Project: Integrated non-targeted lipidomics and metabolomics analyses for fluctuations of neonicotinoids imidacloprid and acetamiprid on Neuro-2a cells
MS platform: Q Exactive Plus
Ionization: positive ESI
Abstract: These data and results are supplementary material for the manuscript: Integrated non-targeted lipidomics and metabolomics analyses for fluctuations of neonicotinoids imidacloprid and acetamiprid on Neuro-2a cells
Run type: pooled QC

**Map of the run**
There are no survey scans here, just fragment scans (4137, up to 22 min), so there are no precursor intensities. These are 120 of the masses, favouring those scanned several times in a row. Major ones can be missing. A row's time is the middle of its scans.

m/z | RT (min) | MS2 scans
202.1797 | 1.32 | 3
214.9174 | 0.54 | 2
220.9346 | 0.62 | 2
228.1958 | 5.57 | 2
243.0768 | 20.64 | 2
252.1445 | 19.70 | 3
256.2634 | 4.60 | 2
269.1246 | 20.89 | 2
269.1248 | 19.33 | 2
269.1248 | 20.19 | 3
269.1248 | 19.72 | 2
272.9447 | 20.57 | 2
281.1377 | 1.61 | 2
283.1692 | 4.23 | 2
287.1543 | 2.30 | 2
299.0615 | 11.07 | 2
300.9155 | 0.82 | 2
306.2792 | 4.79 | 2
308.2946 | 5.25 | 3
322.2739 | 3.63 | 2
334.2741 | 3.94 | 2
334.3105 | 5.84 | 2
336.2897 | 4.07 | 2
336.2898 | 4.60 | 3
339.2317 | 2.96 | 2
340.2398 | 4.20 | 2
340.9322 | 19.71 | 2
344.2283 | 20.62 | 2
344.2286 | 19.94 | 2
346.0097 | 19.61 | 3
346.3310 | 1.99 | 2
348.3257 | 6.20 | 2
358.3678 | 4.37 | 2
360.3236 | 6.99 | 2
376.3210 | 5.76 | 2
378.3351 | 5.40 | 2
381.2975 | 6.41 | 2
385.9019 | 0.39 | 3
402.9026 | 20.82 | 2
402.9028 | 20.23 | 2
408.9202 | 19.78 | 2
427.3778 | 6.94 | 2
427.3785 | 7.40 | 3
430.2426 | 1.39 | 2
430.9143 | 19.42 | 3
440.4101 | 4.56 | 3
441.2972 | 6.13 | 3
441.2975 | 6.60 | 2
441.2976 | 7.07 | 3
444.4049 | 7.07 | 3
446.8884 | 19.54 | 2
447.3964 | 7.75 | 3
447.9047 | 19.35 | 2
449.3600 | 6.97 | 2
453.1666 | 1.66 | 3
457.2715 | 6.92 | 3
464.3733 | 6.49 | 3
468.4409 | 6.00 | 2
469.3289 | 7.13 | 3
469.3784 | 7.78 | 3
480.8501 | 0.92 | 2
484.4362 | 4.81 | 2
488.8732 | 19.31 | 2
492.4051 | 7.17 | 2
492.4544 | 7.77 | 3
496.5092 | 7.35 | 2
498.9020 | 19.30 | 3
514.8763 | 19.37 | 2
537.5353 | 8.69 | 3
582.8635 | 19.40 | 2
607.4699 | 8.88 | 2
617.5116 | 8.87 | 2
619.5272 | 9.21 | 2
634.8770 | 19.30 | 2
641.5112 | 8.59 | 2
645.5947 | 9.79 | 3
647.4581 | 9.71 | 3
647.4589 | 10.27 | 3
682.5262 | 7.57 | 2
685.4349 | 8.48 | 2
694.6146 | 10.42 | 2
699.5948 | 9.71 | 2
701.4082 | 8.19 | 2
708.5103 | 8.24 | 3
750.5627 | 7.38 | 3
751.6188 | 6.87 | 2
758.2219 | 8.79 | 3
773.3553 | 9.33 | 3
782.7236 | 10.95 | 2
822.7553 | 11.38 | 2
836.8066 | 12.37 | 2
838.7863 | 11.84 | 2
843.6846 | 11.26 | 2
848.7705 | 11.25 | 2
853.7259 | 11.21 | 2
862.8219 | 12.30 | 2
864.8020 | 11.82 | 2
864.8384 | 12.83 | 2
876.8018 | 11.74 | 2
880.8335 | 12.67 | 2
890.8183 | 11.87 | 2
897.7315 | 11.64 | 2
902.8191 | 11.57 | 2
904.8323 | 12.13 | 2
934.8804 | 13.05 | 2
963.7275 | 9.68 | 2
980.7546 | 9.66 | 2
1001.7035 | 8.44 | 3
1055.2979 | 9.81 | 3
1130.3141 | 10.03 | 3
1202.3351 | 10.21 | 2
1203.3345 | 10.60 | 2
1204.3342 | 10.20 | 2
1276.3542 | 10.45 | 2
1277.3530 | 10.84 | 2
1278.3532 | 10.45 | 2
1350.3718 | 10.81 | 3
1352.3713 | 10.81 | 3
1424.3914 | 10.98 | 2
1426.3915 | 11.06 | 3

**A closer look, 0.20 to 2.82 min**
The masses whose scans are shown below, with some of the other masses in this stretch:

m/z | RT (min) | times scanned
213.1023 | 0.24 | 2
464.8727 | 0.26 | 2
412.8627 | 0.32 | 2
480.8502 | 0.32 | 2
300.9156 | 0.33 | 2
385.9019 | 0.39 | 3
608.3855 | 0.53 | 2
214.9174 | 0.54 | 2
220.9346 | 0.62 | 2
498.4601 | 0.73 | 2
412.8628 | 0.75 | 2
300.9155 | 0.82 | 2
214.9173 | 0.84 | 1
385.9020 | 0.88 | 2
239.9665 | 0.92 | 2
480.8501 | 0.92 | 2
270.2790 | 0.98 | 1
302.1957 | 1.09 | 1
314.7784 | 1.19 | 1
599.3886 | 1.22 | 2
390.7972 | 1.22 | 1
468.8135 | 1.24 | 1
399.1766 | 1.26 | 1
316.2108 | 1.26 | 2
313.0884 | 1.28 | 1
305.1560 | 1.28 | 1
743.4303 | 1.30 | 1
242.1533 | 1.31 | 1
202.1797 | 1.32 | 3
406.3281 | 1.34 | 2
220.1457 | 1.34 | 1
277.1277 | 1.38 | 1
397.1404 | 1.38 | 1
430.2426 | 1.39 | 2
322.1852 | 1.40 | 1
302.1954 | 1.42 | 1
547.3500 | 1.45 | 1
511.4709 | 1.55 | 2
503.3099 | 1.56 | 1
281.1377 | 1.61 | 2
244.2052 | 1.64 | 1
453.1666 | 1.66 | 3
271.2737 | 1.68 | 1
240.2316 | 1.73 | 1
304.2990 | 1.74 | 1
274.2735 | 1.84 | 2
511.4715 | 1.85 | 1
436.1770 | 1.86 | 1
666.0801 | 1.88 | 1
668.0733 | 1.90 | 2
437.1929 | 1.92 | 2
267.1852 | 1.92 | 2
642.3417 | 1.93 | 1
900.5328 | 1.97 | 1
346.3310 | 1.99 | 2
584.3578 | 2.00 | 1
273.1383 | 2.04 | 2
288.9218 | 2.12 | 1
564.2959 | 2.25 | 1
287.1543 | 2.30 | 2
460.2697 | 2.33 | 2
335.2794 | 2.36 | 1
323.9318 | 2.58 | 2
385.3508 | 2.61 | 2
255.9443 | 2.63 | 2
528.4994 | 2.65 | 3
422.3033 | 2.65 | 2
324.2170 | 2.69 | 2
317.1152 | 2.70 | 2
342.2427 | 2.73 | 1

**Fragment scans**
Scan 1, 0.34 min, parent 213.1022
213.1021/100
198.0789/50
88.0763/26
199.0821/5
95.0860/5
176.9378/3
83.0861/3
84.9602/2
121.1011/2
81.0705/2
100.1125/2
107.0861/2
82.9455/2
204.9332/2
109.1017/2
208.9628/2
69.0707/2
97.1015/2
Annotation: Likely formula C13H12N2O ([M+H]+, ion C13H13N2O+). Estimated probability 0.73.

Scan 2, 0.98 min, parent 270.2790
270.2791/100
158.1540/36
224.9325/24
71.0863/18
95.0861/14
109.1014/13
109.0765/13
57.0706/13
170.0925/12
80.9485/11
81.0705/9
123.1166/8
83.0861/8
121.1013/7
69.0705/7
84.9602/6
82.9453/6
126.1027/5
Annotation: Fragment formulas: 158.1540 C9H20NO+, 71.0863 C5H11+. The ion is C17H36NO+. Estimated probability 0.90.

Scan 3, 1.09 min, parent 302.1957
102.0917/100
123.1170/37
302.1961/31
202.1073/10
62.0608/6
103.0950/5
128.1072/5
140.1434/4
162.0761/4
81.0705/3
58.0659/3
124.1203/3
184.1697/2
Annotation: Fragment formulas: 202.1073 C9H16NO4+, 102.0917 C5H12NO+, 62.0608 C2H8NO+. The ion is C15H28NO5+. Estimated probability 1.00.

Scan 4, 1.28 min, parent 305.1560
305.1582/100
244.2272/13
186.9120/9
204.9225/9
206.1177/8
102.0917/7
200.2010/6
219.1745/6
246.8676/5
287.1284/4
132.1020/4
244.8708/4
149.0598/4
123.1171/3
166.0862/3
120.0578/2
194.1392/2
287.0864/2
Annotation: Small ions: 102.0917 C5H12NO+. No confident formula. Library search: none.

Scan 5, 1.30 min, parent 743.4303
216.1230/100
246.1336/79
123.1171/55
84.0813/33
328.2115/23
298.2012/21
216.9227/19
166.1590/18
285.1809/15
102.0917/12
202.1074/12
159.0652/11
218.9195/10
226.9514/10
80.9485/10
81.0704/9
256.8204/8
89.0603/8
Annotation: Small ions: 166.1590 C11H20N+, 102.0917 C5H12NO+, 89.0603 C4H9O2+, 84.0813 C5H10N+, 81.0704 C6H9+. Commonly read as 84.0813 (lysine or pipecolate immonium), though other structures fit. No confident formula. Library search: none.

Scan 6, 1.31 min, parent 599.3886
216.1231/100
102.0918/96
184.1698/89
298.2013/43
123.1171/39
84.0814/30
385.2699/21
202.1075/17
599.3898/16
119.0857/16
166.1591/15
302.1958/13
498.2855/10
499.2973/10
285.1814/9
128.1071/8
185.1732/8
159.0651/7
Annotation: Fragments: 298.2013 C16H28NO4+, 216.1231 C10H18NO4+, 184.1698 C11H22NO+, 102.0918 C5H12NO+. Best ion formula, uncertain: C31H55N2O9+. Estimated probability 0.67.

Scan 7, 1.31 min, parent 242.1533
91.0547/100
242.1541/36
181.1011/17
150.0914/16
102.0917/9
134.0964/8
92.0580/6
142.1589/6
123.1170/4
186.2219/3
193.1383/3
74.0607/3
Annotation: The ion is C16H20NO+. Estimated probability 1.00.

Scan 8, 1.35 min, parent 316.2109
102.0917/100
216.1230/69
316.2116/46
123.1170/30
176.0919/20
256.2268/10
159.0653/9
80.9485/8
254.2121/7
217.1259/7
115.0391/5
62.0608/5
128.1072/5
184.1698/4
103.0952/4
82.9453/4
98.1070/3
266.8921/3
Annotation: Fragment formulas: 254.2121 C15H28NO2+, 216.1230 C10H18NO4+, 176.0919 C7H14NO4+, 159.0653 C7H11O4+, 115.0391 C5H7O3+, 102.0917 C5H12NO+. [M+H]+ of C16H29NO5; best candidate, uncertain: COC(=O)CCC(=O)OCCN1C(C)(C)CC(O)CC1(C)C. Estimated probability 0.61.
Structure candidates for C16H29NO5 [M+H]+, most likely first: COC(=O)CCC(=O)OCCN1C(C)(C)CC(O)CC1(C)C: 61%; C=C(CC(=O)OC)OOCCN1C(C)(C)CC(O)CC1(C)C: 7%; COC(=O)CCC(=O)OCCN1C(C)(C)CCC(O)C1(C)C: 5%; other: 27%

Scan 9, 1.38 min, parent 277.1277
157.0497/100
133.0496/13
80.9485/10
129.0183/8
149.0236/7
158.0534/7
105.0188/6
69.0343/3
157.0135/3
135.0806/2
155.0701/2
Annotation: Fragments: 157.0497 C7H9O4+, 133.0496 C5H9O4+. Triethyl citrate, C12H20O7, [M+H]+, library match (level 2). SMILES CCOC(=O)CC(O)(CC(=O)OCC)C(=O)OCC

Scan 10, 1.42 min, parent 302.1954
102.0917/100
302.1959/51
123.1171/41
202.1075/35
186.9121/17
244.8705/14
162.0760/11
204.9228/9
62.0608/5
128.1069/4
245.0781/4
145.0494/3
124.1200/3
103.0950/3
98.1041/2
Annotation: Assigned ions: 202.1075 C9H16NO4+, 102.0917 C5H12NO+. Tentatively CC1(C)CC(OC(=O)CCC(=O)O)CC(C)(C)N1CCO or a related isomer (C15H27NO5, [M+H]+). Estimated probability 0.50.

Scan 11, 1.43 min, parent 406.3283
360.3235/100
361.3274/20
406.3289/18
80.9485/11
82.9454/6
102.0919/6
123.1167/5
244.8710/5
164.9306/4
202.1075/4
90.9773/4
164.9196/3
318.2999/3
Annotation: Neutral losses: CH2O2 to 360.3235. Likely formula C23H45NO3 ([M+Na]+, ion C23H45NNaO3+). This ion alone may not settle the call. Estimated probability 0.71.

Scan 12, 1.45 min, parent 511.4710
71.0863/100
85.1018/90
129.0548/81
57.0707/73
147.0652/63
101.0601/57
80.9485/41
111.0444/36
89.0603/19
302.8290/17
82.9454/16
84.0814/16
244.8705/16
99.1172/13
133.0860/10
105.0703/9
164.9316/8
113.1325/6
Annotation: Small ions: 129.0548 C6H9O3+, 101.0601 C5H9O2+, 85.1018 C6H13+, 71.0863 C5H11+, 57.0707 C4H9+. No confident formula. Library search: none.

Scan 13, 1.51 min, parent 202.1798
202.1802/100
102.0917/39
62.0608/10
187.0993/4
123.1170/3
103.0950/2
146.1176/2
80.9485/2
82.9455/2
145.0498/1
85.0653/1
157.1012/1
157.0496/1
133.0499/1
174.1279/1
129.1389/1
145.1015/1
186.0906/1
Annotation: Peaks explained: 102.0917 C5H12NO+, 62.0608 C2H8NO+. Likely 4-Hydroxy-1-(2-hydroxyethyl)-2,2,6,6-tetramethylpiperidine, CC1(C)CC(O)CC(C)(C)N1CCO (C11H23NO2, [M+H]+). Estimated probability 0.75.
Structure candidates for C11H23NO2 [M+H]+, most likely first: 4-Hydroxy-1-(2-hydroxyethyl)-2,2,6,6-tetramethylpiperidine, CC1(C)CC(O)CC(C)(C)N1CCO: 75%; 1-(2-hydroxyethyl)-2,2,5,6-tetramethylpiperidin-4-ol, CC1C(O)CC(C)(C)N(CCO)C1C: 4%; 1-(2-hydroxyethyl)-2,2,5,5-tetramethylpiperidin-4-ol, CC1(C)CN(CCO)C(C)(C)CC1O: 4%; other: 17%

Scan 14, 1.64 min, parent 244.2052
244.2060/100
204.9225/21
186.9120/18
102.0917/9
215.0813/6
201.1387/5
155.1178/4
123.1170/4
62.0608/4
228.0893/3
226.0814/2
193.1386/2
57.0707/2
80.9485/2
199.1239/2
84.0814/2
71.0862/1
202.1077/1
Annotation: Small ions: 84.0814 C5H10N+, 71.0862 C5H11+, 57.0707 C4H9+. No confident formula. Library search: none.

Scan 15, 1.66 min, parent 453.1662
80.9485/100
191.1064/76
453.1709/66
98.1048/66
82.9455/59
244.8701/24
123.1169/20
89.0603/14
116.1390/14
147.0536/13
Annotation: Small ions: 89.0603 C4H9O2+. No confident formula. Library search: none.

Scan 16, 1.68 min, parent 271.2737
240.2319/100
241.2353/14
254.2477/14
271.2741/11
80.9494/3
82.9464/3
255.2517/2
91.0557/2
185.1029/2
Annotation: Neutral losses: NH3 to 254.2477, CH5N to 240.2319. Peaks explained: 254.2477 C16H32NO+, 240.2319 C15H30NO+. Tentatively N-[3-(methylamino)propyl]dodecanamide, CCCCCCCCCCCC(=O)NCCCNC or a related isomer (C16H34N2O, [M+H]+). Estimated probability 0.65.

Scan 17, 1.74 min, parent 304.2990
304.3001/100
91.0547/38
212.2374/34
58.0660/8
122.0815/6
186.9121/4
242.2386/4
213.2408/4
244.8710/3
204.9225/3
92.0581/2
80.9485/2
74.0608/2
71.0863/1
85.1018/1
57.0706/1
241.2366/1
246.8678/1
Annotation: The ion is C21H38N+. Estimated probability 0.98. Likely class: Benzene and substituted derivatives. A better scan would help confirm this.

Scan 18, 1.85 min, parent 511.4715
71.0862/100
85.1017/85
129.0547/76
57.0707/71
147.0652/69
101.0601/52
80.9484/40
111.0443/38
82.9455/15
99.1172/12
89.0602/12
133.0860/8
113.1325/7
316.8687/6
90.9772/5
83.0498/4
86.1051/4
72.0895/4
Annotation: The ion is C32H63O4+. Estimated probability 0.96. Likely class: Fatty Acyls. A better scan would help confirm this.

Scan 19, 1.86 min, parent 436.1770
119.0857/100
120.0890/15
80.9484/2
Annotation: Small ions: 119.0857 C9H11+. No confident formula. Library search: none.

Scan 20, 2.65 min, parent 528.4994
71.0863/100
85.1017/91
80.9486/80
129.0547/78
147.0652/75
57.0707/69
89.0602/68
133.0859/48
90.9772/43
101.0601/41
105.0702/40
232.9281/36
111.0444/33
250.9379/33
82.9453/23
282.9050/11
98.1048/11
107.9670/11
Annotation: Best ion formula, uncertain: C32H66NO4+. This ion alone may not settle the call. Estimated probability 0.69.

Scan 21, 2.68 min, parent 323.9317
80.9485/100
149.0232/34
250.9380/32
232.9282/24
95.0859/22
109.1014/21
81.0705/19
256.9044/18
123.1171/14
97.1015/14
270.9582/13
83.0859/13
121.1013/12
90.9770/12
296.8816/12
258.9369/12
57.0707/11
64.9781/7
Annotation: Likely inorganic or metal-containing ion. A better scan would help confirm this. Estimated probability 0.78.

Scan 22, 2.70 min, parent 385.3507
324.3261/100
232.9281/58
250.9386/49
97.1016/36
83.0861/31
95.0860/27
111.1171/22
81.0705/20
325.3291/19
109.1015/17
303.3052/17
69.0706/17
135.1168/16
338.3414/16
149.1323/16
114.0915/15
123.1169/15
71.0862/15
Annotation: The ion is C23H46NO3+. What was isolated is the M+1 isotope of that ion. Estimated probability 0.94.

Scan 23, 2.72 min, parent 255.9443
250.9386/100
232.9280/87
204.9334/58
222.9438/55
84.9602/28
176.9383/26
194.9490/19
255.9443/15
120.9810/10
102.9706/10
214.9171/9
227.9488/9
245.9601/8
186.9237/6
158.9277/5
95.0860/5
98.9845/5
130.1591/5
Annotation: Likely inorganic or metal-containing ion. Estimated probability 0.80.

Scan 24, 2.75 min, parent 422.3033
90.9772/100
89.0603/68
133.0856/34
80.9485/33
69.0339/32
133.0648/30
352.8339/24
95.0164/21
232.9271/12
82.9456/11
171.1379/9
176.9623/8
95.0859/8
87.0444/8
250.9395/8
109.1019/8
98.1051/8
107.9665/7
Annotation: The ion is C23H45KNO3+. This ion alone may not settle the call. Some main peaks are unassigned, so the spectrum may be mixed.

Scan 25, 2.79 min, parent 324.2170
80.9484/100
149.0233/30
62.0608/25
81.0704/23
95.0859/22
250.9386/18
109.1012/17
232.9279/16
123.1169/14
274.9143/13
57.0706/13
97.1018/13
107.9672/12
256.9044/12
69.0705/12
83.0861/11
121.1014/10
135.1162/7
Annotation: Best ion formula, uncertain: C18H30NO4+. A better scan would help confirm this. Estimated probability 0.69.

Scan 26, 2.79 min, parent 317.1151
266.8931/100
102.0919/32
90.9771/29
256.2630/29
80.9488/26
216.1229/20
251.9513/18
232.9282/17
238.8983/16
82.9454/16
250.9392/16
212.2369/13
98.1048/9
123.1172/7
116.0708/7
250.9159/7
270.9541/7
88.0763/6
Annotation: Small ions: 116.0708 C5H10NO2+, 102.0919 C5H12NO+, 88.0763 C4H10NO+. No confident formula. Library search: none.

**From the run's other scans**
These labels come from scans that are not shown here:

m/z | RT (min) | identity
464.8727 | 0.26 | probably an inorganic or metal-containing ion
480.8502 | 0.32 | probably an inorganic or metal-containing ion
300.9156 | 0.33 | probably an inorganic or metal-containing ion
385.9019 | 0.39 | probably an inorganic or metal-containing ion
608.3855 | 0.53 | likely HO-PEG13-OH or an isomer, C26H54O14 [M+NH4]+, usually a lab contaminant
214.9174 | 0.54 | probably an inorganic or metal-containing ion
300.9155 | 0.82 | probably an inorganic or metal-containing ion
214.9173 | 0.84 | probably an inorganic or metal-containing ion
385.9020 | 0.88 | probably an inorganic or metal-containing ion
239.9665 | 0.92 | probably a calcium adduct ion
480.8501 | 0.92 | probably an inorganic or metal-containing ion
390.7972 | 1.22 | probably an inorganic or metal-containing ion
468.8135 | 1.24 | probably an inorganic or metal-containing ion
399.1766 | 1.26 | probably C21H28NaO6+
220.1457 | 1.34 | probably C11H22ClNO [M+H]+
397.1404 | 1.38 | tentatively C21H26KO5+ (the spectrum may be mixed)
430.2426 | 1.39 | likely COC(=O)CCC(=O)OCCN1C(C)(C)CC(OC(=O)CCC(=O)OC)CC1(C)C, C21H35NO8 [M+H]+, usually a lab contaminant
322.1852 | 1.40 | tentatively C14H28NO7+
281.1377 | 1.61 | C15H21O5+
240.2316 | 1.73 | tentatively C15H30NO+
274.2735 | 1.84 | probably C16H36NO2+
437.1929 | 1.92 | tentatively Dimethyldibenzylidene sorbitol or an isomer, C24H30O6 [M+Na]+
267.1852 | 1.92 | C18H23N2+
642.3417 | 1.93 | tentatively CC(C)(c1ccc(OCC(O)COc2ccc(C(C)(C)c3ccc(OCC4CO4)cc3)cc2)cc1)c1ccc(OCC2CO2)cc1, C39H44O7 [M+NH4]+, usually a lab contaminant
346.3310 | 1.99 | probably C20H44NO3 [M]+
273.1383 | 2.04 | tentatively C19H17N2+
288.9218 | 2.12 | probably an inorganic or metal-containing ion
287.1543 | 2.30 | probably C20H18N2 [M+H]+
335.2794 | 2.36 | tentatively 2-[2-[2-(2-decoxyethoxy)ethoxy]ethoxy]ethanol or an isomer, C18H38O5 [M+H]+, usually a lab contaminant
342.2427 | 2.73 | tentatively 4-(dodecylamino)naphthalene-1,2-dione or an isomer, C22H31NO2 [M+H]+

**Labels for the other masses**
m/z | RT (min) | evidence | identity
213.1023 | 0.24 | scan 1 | probably C13H12N2O [M+H]+
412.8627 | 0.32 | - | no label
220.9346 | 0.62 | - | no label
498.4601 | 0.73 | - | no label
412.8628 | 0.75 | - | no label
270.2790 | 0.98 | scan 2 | C17H36NO+
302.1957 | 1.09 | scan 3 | C15H28NO5+
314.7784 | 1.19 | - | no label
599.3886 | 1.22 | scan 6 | tentatively C31H55N2O9+
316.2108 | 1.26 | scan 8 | tentatively COC(=O)CCC(=O)OCCN1C(C)(C)CC(O)CC1(C)C, C16H29NO5 [M+H]+, usually a lab contaminant
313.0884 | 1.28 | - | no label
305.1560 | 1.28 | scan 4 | no label
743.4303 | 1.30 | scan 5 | no label
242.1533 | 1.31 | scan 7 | C16H20NO+
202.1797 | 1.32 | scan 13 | likely 4-Hydroxy-1-(2-hydroxyethyl)-2,2,6,6-tetramethylpiperidine, C11H23NO2 [M+H]+, usually a lab contaminant
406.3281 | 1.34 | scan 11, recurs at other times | probably C23H45NO3 [M+Na]+ (perhaps background, or a peak's tail)
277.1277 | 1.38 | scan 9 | putatively Triethyl citrate, C12H20O7 [M+H]+, usually a lab contaminant
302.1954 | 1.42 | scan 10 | tentatively CC1(C)CC(OC(=O)CCC(=O)O)CC(C)(C)N1CCO or an isomer, C15H27NO5 [M+H]+, usually a lab contaminant
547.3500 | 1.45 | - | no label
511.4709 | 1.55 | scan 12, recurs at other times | no label (perhaps background, or a peak's tail)
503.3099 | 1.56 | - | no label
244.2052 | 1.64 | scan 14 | no label
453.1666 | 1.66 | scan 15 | no label
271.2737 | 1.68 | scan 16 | tentatively N-[3-(methylamino)propyl]dodecanamide or an isomer, C16H34N2O [M+H]+, usually a lab contaminant
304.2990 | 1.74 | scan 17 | probably C21H38N+
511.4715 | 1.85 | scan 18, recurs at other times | probably C32H63O4+ (perhaps background, or a peak's tail)
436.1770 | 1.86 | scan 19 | no label
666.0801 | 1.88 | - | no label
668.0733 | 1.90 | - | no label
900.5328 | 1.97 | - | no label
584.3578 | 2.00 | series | probably a PEG-type polymer or detergent, one of a series 44.026 Da apart in neutral mass
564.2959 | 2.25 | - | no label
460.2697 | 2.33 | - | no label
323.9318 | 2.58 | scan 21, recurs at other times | probably an inorganic or metal-containing ion (perhaps background, or a peak's tail)
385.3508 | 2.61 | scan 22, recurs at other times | perhaps an isotope peak of C23H46NO3+ (perhaps background, or a peak's tail)
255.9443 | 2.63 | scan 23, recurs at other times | probably an inorganic or metal-containing ion (perhaps background, or a peak's tail)
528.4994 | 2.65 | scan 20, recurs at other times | tentatively C32H66NO4+ (perhaps background, or a peak's tail)
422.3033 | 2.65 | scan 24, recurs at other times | probably C23H45KNO3+ (the spectrum may be mixed) (perhaps background, or a peak's tail)
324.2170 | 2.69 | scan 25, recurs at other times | tentatively C18H30NO4+ (perhaps background, or a peak's tail)
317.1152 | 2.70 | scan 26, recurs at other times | no label (perhaps background, or a peak's tail)